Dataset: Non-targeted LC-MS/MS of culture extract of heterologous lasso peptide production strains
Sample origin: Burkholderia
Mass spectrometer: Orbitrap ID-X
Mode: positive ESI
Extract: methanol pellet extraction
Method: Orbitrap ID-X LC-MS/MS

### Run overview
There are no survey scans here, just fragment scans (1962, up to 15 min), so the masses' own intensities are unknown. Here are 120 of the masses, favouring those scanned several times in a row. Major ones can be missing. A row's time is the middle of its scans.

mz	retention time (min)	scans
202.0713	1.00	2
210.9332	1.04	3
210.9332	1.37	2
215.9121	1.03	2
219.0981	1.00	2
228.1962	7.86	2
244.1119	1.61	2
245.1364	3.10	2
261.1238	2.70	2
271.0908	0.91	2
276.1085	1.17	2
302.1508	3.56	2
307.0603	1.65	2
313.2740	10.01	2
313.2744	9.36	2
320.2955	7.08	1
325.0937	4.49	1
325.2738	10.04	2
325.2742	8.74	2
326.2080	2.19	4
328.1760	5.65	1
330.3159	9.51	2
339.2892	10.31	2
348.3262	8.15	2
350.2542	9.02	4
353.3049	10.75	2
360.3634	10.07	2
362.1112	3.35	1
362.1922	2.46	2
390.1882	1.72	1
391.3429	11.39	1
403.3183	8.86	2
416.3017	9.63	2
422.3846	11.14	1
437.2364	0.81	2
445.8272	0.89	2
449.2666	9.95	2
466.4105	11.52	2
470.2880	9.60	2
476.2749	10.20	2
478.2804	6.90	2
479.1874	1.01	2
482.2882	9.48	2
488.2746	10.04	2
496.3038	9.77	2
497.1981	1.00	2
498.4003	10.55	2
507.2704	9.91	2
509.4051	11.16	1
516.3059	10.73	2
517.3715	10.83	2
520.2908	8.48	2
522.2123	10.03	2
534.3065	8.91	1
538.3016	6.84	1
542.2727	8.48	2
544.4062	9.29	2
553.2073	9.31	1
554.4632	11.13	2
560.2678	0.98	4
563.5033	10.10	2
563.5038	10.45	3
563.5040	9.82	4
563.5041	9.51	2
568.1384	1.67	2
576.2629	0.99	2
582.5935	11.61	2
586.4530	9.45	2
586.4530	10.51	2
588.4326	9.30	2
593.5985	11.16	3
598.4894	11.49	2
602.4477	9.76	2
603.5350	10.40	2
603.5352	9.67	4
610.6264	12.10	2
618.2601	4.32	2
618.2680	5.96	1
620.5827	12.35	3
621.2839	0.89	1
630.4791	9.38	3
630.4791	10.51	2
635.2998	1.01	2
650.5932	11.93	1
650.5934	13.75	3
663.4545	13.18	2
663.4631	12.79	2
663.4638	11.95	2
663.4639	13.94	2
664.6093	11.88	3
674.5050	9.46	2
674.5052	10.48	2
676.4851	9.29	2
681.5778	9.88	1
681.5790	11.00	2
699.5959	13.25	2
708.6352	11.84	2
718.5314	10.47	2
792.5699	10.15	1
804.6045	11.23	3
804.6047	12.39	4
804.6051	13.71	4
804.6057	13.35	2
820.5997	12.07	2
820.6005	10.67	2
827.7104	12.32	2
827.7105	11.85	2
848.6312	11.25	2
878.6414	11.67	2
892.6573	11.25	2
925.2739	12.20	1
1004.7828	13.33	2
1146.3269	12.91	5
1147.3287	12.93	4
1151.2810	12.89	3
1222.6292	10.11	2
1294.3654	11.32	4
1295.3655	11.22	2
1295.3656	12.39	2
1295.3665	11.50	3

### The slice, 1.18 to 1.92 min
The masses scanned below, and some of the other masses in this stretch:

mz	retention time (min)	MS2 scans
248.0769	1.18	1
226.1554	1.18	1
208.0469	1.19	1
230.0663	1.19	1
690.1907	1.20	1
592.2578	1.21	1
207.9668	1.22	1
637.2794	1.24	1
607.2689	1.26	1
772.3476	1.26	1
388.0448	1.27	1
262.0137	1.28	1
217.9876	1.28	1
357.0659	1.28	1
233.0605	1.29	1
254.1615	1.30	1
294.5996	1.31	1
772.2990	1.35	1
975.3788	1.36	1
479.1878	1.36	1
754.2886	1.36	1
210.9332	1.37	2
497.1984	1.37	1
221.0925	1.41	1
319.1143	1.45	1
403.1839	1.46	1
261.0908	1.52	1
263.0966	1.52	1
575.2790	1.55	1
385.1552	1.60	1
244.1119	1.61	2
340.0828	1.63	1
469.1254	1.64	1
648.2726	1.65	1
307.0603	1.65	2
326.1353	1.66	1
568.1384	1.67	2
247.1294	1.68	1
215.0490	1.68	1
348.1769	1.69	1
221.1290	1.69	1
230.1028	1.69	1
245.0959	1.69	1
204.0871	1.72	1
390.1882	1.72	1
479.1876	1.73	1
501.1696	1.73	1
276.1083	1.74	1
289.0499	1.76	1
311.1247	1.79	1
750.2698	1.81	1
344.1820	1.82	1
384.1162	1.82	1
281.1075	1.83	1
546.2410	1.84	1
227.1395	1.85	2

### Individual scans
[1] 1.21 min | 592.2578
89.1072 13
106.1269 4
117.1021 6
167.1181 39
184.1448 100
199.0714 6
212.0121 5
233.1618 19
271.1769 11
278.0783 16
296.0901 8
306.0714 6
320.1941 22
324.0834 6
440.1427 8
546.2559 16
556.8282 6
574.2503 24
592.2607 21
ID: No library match. Formula: undetermined. By mass alone: 167.1181 C9H15N2O+, 117.1021 C5H13N2O+, 89.1072 C4H13N2+.

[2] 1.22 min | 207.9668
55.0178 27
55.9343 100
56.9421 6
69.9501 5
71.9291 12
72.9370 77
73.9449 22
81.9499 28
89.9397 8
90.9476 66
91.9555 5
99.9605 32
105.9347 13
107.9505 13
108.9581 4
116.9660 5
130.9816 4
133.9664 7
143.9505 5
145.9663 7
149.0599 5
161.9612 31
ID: Reads as inorganic or metal-containing ion. (p = 0.80)

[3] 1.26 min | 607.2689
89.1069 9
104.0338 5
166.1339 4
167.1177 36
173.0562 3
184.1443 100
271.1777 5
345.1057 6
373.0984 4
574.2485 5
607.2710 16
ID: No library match. Formula: undetermined. By mass alone: 167.1177 C9H15N2O+, 104.0338 C3H6NO3+, 89.1069 C4H13N2+.

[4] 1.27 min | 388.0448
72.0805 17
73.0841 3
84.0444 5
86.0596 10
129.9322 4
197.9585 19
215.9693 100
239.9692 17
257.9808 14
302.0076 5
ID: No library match. Formula: undetermined. By mass alone: 86.0596 C4H8NO+, 84.0444 C4H6NO+, 72.0805 C4H10N+.

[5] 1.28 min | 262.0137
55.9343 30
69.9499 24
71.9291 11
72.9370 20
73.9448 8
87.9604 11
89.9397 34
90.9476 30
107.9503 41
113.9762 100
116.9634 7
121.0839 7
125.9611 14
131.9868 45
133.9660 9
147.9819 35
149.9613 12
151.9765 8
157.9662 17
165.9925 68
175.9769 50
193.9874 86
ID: Reads as inorganic or metal-containing ion. (p = 0.80)

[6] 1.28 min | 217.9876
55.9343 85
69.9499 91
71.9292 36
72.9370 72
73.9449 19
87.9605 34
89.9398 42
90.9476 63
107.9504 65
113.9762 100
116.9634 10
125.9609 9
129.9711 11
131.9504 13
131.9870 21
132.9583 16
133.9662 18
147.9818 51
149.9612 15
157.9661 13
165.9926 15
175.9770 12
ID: Reads as inorganic or metal-containing ion. (p = 0.80)

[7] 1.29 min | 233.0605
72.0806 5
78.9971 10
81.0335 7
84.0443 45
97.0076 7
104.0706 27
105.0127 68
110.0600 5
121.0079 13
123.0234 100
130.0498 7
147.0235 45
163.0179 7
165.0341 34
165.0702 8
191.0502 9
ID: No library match. Formula: undetermined. By mass alone: 130.0498 C5H8NO3+, 110.0600 C6H8NO+, 104.0706 C4H10NO2+, 84.0443 C4H6NO+, 81.0335 C5H5O+, 72.0806 C4H10N+.

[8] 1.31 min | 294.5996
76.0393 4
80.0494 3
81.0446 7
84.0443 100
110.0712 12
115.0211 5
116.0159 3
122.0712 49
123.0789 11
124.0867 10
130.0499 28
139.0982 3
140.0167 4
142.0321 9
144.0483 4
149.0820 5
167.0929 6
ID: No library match. Formula: undetermined. By mass alone: 84.0443 C4H6NO+, 81.0446 C4H5N2+.

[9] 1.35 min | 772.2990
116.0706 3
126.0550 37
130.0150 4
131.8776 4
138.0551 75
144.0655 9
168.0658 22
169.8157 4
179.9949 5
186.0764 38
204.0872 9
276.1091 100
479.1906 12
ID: Ion C30H50N3O20+, likely [M+H]+ of C30H49N3O20; structure open. (p = 0.85). Likely class: Organooxygen compounds.
Ranked candidates for C30H49N3O20 [M+H]+:
- 47% CC(=O)NC1C(OC2C(CO)OC(O)C(NC(C)=O)C2OC(C)C(=O)O)OC(CO)C(OC2OC(CO)C(O)C(OC(C)C(=O)O)C2NC(C)=O)C1O
- 4% CC(=O)NC1C(OC2C(CO)OC(OC3C(CO)OC(O)C(NC(C)=O)C3OC(C)C(=O)O)C(NC(C)=O)C2OC(C)C(=O)O)OC(CO)C(O)C1O (in silico)
- 49% something else
Peak formulas, by exact mass:
- 126.0550 C6H8NO2+
- 138.0551 C7H8NO2+
- 144.0655 C6H10NO3+
- 168.0658 C8H10NO3+
- 186.0764 C8H12NO4+
- 204.0872 C8H14NO5+

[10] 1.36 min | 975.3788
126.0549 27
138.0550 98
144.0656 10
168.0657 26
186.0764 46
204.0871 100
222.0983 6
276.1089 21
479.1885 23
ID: Tentatively CC(=O)NC1C(O)OC(CO)C(OC2OC(CO)C(OC3OC(CO)C(OC4OC(CO)C(O)C(OC(C)C(=O)O)C4NC(C)=O)C(O)C3NC(C)=O)C(OC(C)C(=O)O)C2NC(C)=O)C1O or a related isomer (C38H62N4O25, [M+H]+). (p = 0.51). Likely class: Organooxygen compounds.
Ranked candidates for C38H62N4O25 [M+H]+:
- 31% CC(=O)NC1C(O)OC(CO)C(OC2OC(CO)C(OC3OC(CO)C(OC4OC(CO)C(O)C(OC(C)C(=O)O)C4NC(C)=O)C(O)C3NC(C)=O)C(OC(C)C(=O)O)C2NC(C)=O)C1O
- 20% opyranose, CC(=O)NC1C(OC2C(CO)OC(OC3C(CO)OC(OC4C(CO)OC(O)C(NC(C)=O)C4OC(C)C(=O)O)C(NC(C)=O)C3O)C(NC(C)=O)C2OC(C)C(=O)O)OC(CO)C(O)C1O
- 9% CC(=O)NC1C(O)OC(CO)C(OC2OC(CO)C(OC3OC(CO)C(OC4OC(CO)C(O)C(OC(=O)C(C)O)C4NC(C)=O)C(O)C3NC(C)=O)C(OC(=O)C(C)O)C2NC(C)=O)C1O
- 40% something else
Peak formulas, by exact mass:
- 126.0549 C6H8NO2+
- 138.0550 C7H8NO2+
- 144.0656 C6H10NO3+
- 168.0657 C8H10NO3+
- 186.0764 C8H12NO4+
- 204.0871 C8H14NO5+
- 479.1885 C19H31N2O12+

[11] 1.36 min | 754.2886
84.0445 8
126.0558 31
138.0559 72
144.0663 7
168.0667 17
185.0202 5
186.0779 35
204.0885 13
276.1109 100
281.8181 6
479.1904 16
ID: Elutes with scan 9, and the two masses fit one molecule, C30H49N3O20, as [M+H]+ there and [M+H-H2O]+ here. Tentatively CC(=O)NC1C(OC2C(CO)OC(O)C(NC(C)=O)C2OC(C)C(=O)O)OC(CO)C(OC2OC(CO)C(O)C(OC(C)C(=O)O)C2NC(C)=O)C1O or a related isomer (C30H49N3O20, [M+H-H2O]+). (p = 0.52). Likely class: Organooxygen compounds.
Ranked candidates for C30H49N3O20 [M+H-H2O]+:
- 12% CC(=O)NC1C(OC2C(CO)OC(O)C(NC(C)=O)C2OC(C)C(=O)O)OC(CO)C(OC2OC(CO)C(O)C(OC(C)C(=O)O)C2NC(C)=O)C1O
- 88% something else
Peak formulas, by exact mass:
- 84.0445 C4H6NO+
- 126.0558 C6H8NO2+
- 144.0663 C6H10NO3+
- 185.0202 C6H5N2O5+
- 186.0779 C11H10N2O+•
- 204.0885 C11H12N2O2+•
- 276.1109 C14H16N2O4+•
- 479.1904 C24H31O10+

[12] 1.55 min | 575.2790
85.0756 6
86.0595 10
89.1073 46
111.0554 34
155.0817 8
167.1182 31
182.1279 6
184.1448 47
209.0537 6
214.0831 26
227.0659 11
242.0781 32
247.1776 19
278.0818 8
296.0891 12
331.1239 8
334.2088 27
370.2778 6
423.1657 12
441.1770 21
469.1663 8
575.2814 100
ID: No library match. Formula: undetermined. By mass alone: 167.1182 C9H15N2O+, 155.0817 C7H11N2O2+, 111.0554 C5H7N2O+, 89.1073 C4H13N2+, 86.0595 C4H8NO+, 85.0756 C4H9N2+.

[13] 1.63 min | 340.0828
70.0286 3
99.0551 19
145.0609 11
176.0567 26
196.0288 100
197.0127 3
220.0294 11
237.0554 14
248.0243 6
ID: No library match. Ranked ion formulas (unconfirmed): C16H16ClN3NaO2+, score 0.10. By mass alone: 145.0609 C5H9N2O3+, 99.0551 C4H7N2O+.

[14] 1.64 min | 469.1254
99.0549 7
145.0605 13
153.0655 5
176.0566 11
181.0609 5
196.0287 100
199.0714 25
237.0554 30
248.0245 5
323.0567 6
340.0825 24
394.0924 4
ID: Ion C16H21N8O7S+, likely [M+H]+ of C16H20N8O7S; structure open. (p = 0.90). Likely class: Carboxylic acids and derivatives.
Ranked candidates for C16H20N8O7S [M+H]+:
- 15% NC(CCC(=O)NC(CSc1nc2nccnc2c(=O)n1N)C(=O)NCC(=O)O)C(=O)O (in silico)
- 4% Nc1nc2nc(SCC(NC(=O)CCC(N)C(=O)O)C(=O)NCC(=O)O)cnc2c(=O)[nH]1 (in silico)
- 3% Nc1nc2ncc(SCC(NC(=O)CCC(N)C(=O)O)C(=O)NCC(=O)O)nc2c(=O)[nH]1 (in silico)
- 78% something else
Peak formulas, by exact mass:
- 99.0549 C4H7N2O+
- 145.0605 C5H9N2O3+
- 153.0655 C7H9N2O2+
- 176.0566 C7H6N5O+
- 196.0287 C6H6N5OS+
- 340.0825 C11H14N7O4S+

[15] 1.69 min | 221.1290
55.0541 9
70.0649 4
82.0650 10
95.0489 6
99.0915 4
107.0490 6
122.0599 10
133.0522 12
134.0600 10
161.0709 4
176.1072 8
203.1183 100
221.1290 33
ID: Ion C12H17N2O2+, likely [M+H]+ of C12H16N2O2; structure open. (p = 0.75).
Peak formulas, by exact mass:
- 55.0541 C4H7+
- 82.0650 C5H8N+
- 95.0489 C6H7O+
- 107.0490 C7H7O+
- 122.0599 C7H8NO+
- 133.0522 C8H7NO+•
- 134.0600 C8H8NO+
- 161.0709 C9H9N2O+
- 176.1072 C11H14NO+
- 203.1183 C12H15N2O+
- 221.1290 C12H17N2O2+ (precursor)

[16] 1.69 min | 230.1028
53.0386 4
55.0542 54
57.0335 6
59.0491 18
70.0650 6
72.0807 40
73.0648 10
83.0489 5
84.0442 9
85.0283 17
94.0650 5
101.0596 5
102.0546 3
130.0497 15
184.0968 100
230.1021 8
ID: Ion C10H16NO5+, likely [M+H]+ of C10H15NO5; structure open. (p = 0.81). Likely class: Carboxylic acids and derivatives.
Ranked candidates for C10H15NO5 [M+H]+:
- 16% CC(C)C(C(=O)O)N1C(=O)CCC1C(=O)O (in silico)
- 5% CC(C)C(C(=O)O)N1CC(C(=O)O)CC1=O
- 79% something else
Peak formulas, by exact mass:
- 55.0542 C4H7+
- 57.0335 C3H5O+
- 59.0491 C3H7O+
- 70.0650 C4H8N+
- 72.0807 C4H10N+
- 73.0648 C4H9O+
- 83.0489 C5H7O+
- 84.0442 C4H6NO+
- 85.0283 C4H5O2+
- 94.0650 C6H8N+
- 101.0596 C5H9O2+
- 130.0497 C5H8NO3+
- 184.0968 C9H14NO3+
- 230.1021 C10H16NO5+ (precursor)

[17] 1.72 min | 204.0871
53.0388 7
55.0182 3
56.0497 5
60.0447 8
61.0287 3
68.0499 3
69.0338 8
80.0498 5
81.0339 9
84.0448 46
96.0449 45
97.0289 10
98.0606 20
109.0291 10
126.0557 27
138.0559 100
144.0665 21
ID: Ion formula C8H14NO5+; adduct and structure open. (p = 1.00). Likely class: Organooxygen compounds.
Peak formulas, by exact mass:
- 53.0388 C4H5+
- 56.0497 C3H6N+
- 60.0447 C2H6NO+
- 69.0338 C4H5O+
- 80.0498 C5H6N+
- 81.0339 C5H5O+
- 84.0448 C4H6NO+
- 96.0449 C5H6NO+
- 97.0289 C5H5O2+
- 98.0606 C5H8NO+
- 109.0291 C6H5O2+
- 126.0557 C6H8NO2+

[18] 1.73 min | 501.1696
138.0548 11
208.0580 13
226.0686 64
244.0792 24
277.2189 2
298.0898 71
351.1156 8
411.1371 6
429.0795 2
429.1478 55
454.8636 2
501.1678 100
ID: Likely (NAG)(anNAM)-None, CC(=O)NC1C(OC2C3COC(O3)C(NC(C)=O)C2OC(C)C(=O)O)OC(CO)C(O)C1O (C19H30N2O12, [M+Na]+). (p = 0.77).
Ranked candidates for C19H30N2O12 [M+Na]+:
- 77% (NAG)(anNAM)-None, CC(=O)NC1C(OC2C3COC(O3)C(NC(C)=O)C2OC(C)C(=O)O)OC(CO)C(O)C1O
- 23% something else
Peak formulas, by exact mass:
- 138.0548 C7H8NO2+
- 208.0580 C8H11NNaO4+
- 226.0686 C8H13NNaO5+
- 244.0792 C8H15NNaO6+
- 298.0898 C11H17NNaO7+
- 351.1156 C14H20N2NaO7+
- 411.1371 C16H24N2NaO9+
- 429.1478 C16H26N2NaO10+
- 501.1678 C19H30N2NaO12+ (precursor)

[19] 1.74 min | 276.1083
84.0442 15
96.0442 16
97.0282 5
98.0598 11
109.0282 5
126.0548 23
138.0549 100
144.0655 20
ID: Ion formula C11H18NO7+; adduct and structure open. (p = 1.00). Likely class: Organooxygen compounds.
Peak formulas, by exact mass:
- 84.0442 C4H6NO+
- 96.0442 C5H6NO+
- 97.0282 C5H5O2+
- 98.0598 C5H8NO+
- 109.0282 C6H5O2+
- 126.0548 C6H8NO2+
- 138.0549 C7H8NO2+
- 144.0655 C6H10NO3+

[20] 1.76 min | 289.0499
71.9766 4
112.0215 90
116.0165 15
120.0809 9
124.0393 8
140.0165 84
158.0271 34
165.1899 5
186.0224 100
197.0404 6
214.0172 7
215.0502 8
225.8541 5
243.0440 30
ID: Ion C10H13N2O6S+, likely [M+H]+ of C10H12N2O6S; structure open. (p = 0.90). Likely class: Carboxylic acids and derivatives.
Peak formulas, by exact mass:
- 112.0215 C5H6NS+
- 116.0165 C4H6NOS+
- 120.0809 C8H10N+
- 124.0393 C6H6NO2+
- 140.0165 C6H6NOS+
- 158.0271 C6H8NO2S+
- 186.0224 C7H8NO3S+
- 214.0172 C8H8NO4S+
- 243.0440 C9H11N2O4S+

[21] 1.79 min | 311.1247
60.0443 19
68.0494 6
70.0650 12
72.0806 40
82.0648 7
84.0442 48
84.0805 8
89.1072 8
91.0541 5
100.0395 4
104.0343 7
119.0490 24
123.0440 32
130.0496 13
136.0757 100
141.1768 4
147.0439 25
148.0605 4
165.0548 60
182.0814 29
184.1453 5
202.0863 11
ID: Tentative: Glutamyltyrosine (C14H18N2O6, [M+H]+), NC(CCC(=O)NC(Cc1ccc(O)cc1)C(=O)O)C(=O)O, or a close isomer. (Organic acids and derivatives > Carboxylic acids and derivatives).
Peak formulas, by exact mass:
- 84.0442 C4H6NO+
- 91.0541 C7H7+
- 119.0490 C8H7O+
- 123.0440 C7H7O2+
- 130.0496 C5H8NO3+
- 136.0757 C8H10NO+
- 147.0439 C9H7O2+
- 165.0548 C9H9O3+
- 182.0814 C9H12NO3+
- 202.0863 C12H12NO2+

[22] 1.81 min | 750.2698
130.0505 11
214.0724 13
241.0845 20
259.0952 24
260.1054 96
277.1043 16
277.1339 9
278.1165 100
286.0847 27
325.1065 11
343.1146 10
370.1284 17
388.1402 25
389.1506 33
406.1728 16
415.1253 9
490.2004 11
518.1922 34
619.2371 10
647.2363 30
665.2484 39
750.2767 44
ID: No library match. Ranked ion formulas (unconfirmed): C38H44N3O11S+, score 0.13. By mass alone: 130.0505 C5H8NO3+.

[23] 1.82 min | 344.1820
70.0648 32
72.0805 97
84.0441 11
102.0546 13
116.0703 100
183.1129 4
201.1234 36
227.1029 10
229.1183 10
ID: Ion C15H26N3O6+, likely [M+H]+ of C15H25N3O6; structure open. (p = 1.00). Likely class: Carboxylic acids and derivatives.
Ranked candidates for C15H25N3O6 [M+H]+:
- 38% Val-Glu-Pro, CC(C)C(N)C(=O)NC(CCC(=O)O)C(=O)N1CCCC1C(=O)O
- 11% Glu-Val-Pro, CC(C)C(NC(=O)C(N)CCC(=O)O)C(=O)N1CCCC1C(=O)O
- 51% something else
Peak formulas, by exact mass:
- 70.0648 C4H8N+
- 72.0805 C4H10N+
- 84.0441 C4H6NO+
- 102.0546 C4H8NO2+
- 116.0703 C5H10NO2+
- 201.1234 C9H17N2O3+
- 227.1029 C10H15N2O4+
- 229.1183 C10H17N2O4+

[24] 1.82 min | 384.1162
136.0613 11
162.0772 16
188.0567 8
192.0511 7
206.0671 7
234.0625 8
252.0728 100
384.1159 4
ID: [M+H]+ of S-N6-succinyladenosine (C14H17N5O8); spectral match. O=C(O)CC(Nc1ncnc2c1ncn2C1OC(CO)C(O)C1O)C(=O)O. (Purine nucleosides).
Peak formulas, by exact mass:
- 162.0772 C7H8N5+
- 188.0567 C8H6N5O+
- 192.0511 C7H6N5O2+
- 206.0671 C8H8N5O2+
- 234.0625 C9H8N5O3+
- 252.0728 C9H10N5O4+ from *n1cnc2c(NC(CC(=O)O)C(=O)O)ncnc21
- 384.1159 C14H18N5O8+ (precursor)

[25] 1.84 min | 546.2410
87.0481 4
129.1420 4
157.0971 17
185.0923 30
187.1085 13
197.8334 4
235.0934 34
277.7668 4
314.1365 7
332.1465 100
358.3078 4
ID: Ion C22H36N5O11+, likely [M+H]+ of C22H35N5O11; structure open. (p = 0.96). Likely class: Polypeptides.
Ranked candidates for C22H35N5O11 [M+H]+:
- 22% CC(C)C(NC(=O)C(N)CC(=O)O)C(=O)N1CCCC1C(=O)NC(CO)C(=O)NC(CCC(=O)O)C(=O)O (in silico)
- 78% something else
Peak formulas, by exact mass:
- 157.0971 C7H13N2O2+
- 185.0923 C8H13N2O3+
- 187.1085 C8H15N2O3+

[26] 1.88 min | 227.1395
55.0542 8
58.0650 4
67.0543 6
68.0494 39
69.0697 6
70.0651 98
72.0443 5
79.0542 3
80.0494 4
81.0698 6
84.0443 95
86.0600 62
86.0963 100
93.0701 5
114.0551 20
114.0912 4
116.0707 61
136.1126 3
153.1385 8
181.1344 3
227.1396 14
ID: Ion C11H19N2O3+, likely [M+H]+ of C11H18N2O3; structure open. (p = 0.96). Likely class: Carboxylic acids and derivatives.
Ranked candidates for C11H18N2O3 [M+H]+:
- 8% CC(C)CC1NC(=O)C2C(O)CCN2C1=O
- 7% cyclo(2-Hydroxy-Pro-Leu), CC(C)CC1NC(=O)C2(O)CCCN2C1=O
- 85% something else
Peak formulas, by exact mass:
- 55.0542 C4H7+
- 67.0543 C5H7+
- 68.0494 C4H6N+
- 69.0697 C5H9+
- 70.0651 C4H8N+
- 72.0443 C3H6NO+
- 81.0698 C6H9+
- 84.0443 C4H6NO+
- 86.0600 C4H8NO+
- 86.0963 C5H12N+
- 93.0701 C7H9+
- 114.0551 C5H8NO2+
- 114.0912 C6H12NO+
- 116.0707 C5H10NO2+
- 153.1385 C9H17N2+
- 227.1396 C11H19N2O3+ (precursor)

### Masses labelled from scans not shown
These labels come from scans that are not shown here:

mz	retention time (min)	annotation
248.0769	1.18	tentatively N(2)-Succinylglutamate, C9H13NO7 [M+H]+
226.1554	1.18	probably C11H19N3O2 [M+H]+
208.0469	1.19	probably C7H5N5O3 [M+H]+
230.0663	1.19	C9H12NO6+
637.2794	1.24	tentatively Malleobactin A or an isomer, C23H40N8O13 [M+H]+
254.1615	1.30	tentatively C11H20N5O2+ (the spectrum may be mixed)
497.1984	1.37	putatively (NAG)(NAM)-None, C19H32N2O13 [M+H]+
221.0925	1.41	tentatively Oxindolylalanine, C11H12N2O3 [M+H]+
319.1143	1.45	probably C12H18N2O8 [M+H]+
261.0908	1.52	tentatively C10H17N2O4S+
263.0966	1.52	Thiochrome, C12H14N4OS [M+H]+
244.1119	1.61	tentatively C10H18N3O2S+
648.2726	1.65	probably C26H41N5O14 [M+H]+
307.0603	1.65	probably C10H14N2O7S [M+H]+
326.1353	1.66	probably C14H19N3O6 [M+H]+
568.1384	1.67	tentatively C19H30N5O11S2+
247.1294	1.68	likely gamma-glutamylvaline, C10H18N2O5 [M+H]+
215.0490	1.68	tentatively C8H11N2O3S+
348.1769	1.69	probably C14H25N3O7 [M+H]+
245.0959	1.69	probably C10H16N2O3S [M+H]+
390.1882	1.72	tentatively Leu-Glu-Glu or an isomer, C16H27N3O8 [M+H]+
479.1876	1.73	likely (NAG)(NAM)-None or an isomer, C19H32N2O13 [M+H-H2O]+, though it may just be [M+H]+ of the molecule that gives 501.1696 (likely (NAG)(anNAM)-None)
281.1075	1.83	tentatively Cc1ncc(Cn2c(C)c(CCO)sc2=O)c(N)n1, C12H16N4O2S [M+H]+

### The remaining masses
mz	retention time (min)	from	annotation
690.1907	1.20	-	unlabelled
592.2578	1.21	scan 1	unlabelled
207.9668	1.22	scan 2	probably an inorganic or metal-containing ion
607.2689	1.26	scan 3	unlabelled
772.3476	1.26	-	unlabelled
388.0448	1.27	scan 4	unlabelled
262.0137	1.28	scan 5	probably an inorganic or metal-containing ion
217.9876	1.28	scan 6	probably an inorganic or metal-containing ion
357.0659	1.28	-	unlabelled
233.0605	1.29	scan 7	unlabelled
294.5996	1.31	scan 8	unlabelled
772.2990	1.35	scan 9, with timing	probably [M+H]+ of the molecule that gives 754.2886 (C30H49N3O20)
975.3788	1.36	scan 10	tentatively CC(=O)NC1C(O)OC(CO)C(OC2OC(CO)C(OC3OC(CO)C(OC4OC(CO)C(O)C(OC(C)C(=O)O)C4NC(C)=O)C(O)C3NC(C)=O)C(OC(C)C(=O)O)C2NC(C)=O)C1O or an isomer, C38H62N4O25 [M+H]+
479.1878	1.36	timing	probably [M+H-H2O]+ of the molecule that gives 497.1984 (putatively (NAG)(NAM)-None)
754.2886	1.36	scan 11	tentatively CC(=O)NC1C(OC2C(CO)OC(O)C(NC(C)=O)C2OC(C)C(=O)O)OC(CO)C(OC2OC(CO)C(O)C(OC(C)C(=O)O)C2NC(C)=O)C1O or an isomer, C30H49N3O20 [M+H-H2O]+
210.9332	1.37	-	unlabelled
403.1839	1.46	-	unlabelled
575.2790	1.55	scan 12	unlabelled
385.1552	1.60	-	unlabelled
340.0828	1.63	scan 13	unlabelled
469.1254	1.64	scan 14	probably C16H20N8O7S [M+H]+
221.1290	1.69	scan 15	probably C12H16N2O2 [M+H]+
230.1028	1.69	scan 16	probably C10H15NO5 [M+H]+
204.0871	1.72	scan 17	C8H14NO5+
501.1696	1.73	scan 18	likely (NAG)(anNAM)-None, C19H30N2O12 [M+Na]+
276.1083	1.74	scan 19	C11H18NO7+
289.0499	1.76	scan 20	probably C10H12N2O6S [M+H]+
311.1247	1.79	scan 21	tentatively Glutamyltyrosine or an isomer, C14H18N2O6 [M+H]+
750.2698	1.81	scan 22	unlabelled
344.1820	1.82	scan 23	probably C15H25N3O6 [M+H]+
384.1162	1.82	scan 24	putatively S-N6-succinyladenosine, C14H17N5O8 [M+H]+
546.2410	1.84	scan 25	probably C22H35N5O11 [M+H]+
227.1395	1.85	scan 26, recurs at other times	probably C11H18N2O3 [M+H]+ (perhaps background, or a peak's tail)

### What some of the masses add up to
- At 1.36 min, 2 masses probably come from one molecule, tentatively CC(=O)NC1C(OC2C(CO)OC(O)C(NC(C)=O)C2OC(C)C(=O)O)OC(CO)C(OC2OC(CO)C(O)C(OC(C)C(=O)O)C2NC(C)=O)C1O or an isomer (C30H49N3O20): 754.2886 [M+H-H2O]+ and 772.2990 [M+H]+.
- At 1.37 min, 2 masses probably come from one molecule, putatively (NAG)(NAM)-None (C19H32N2O13): 497.1984 [M+H]+ and 479.1878 [M+H-H2O]+.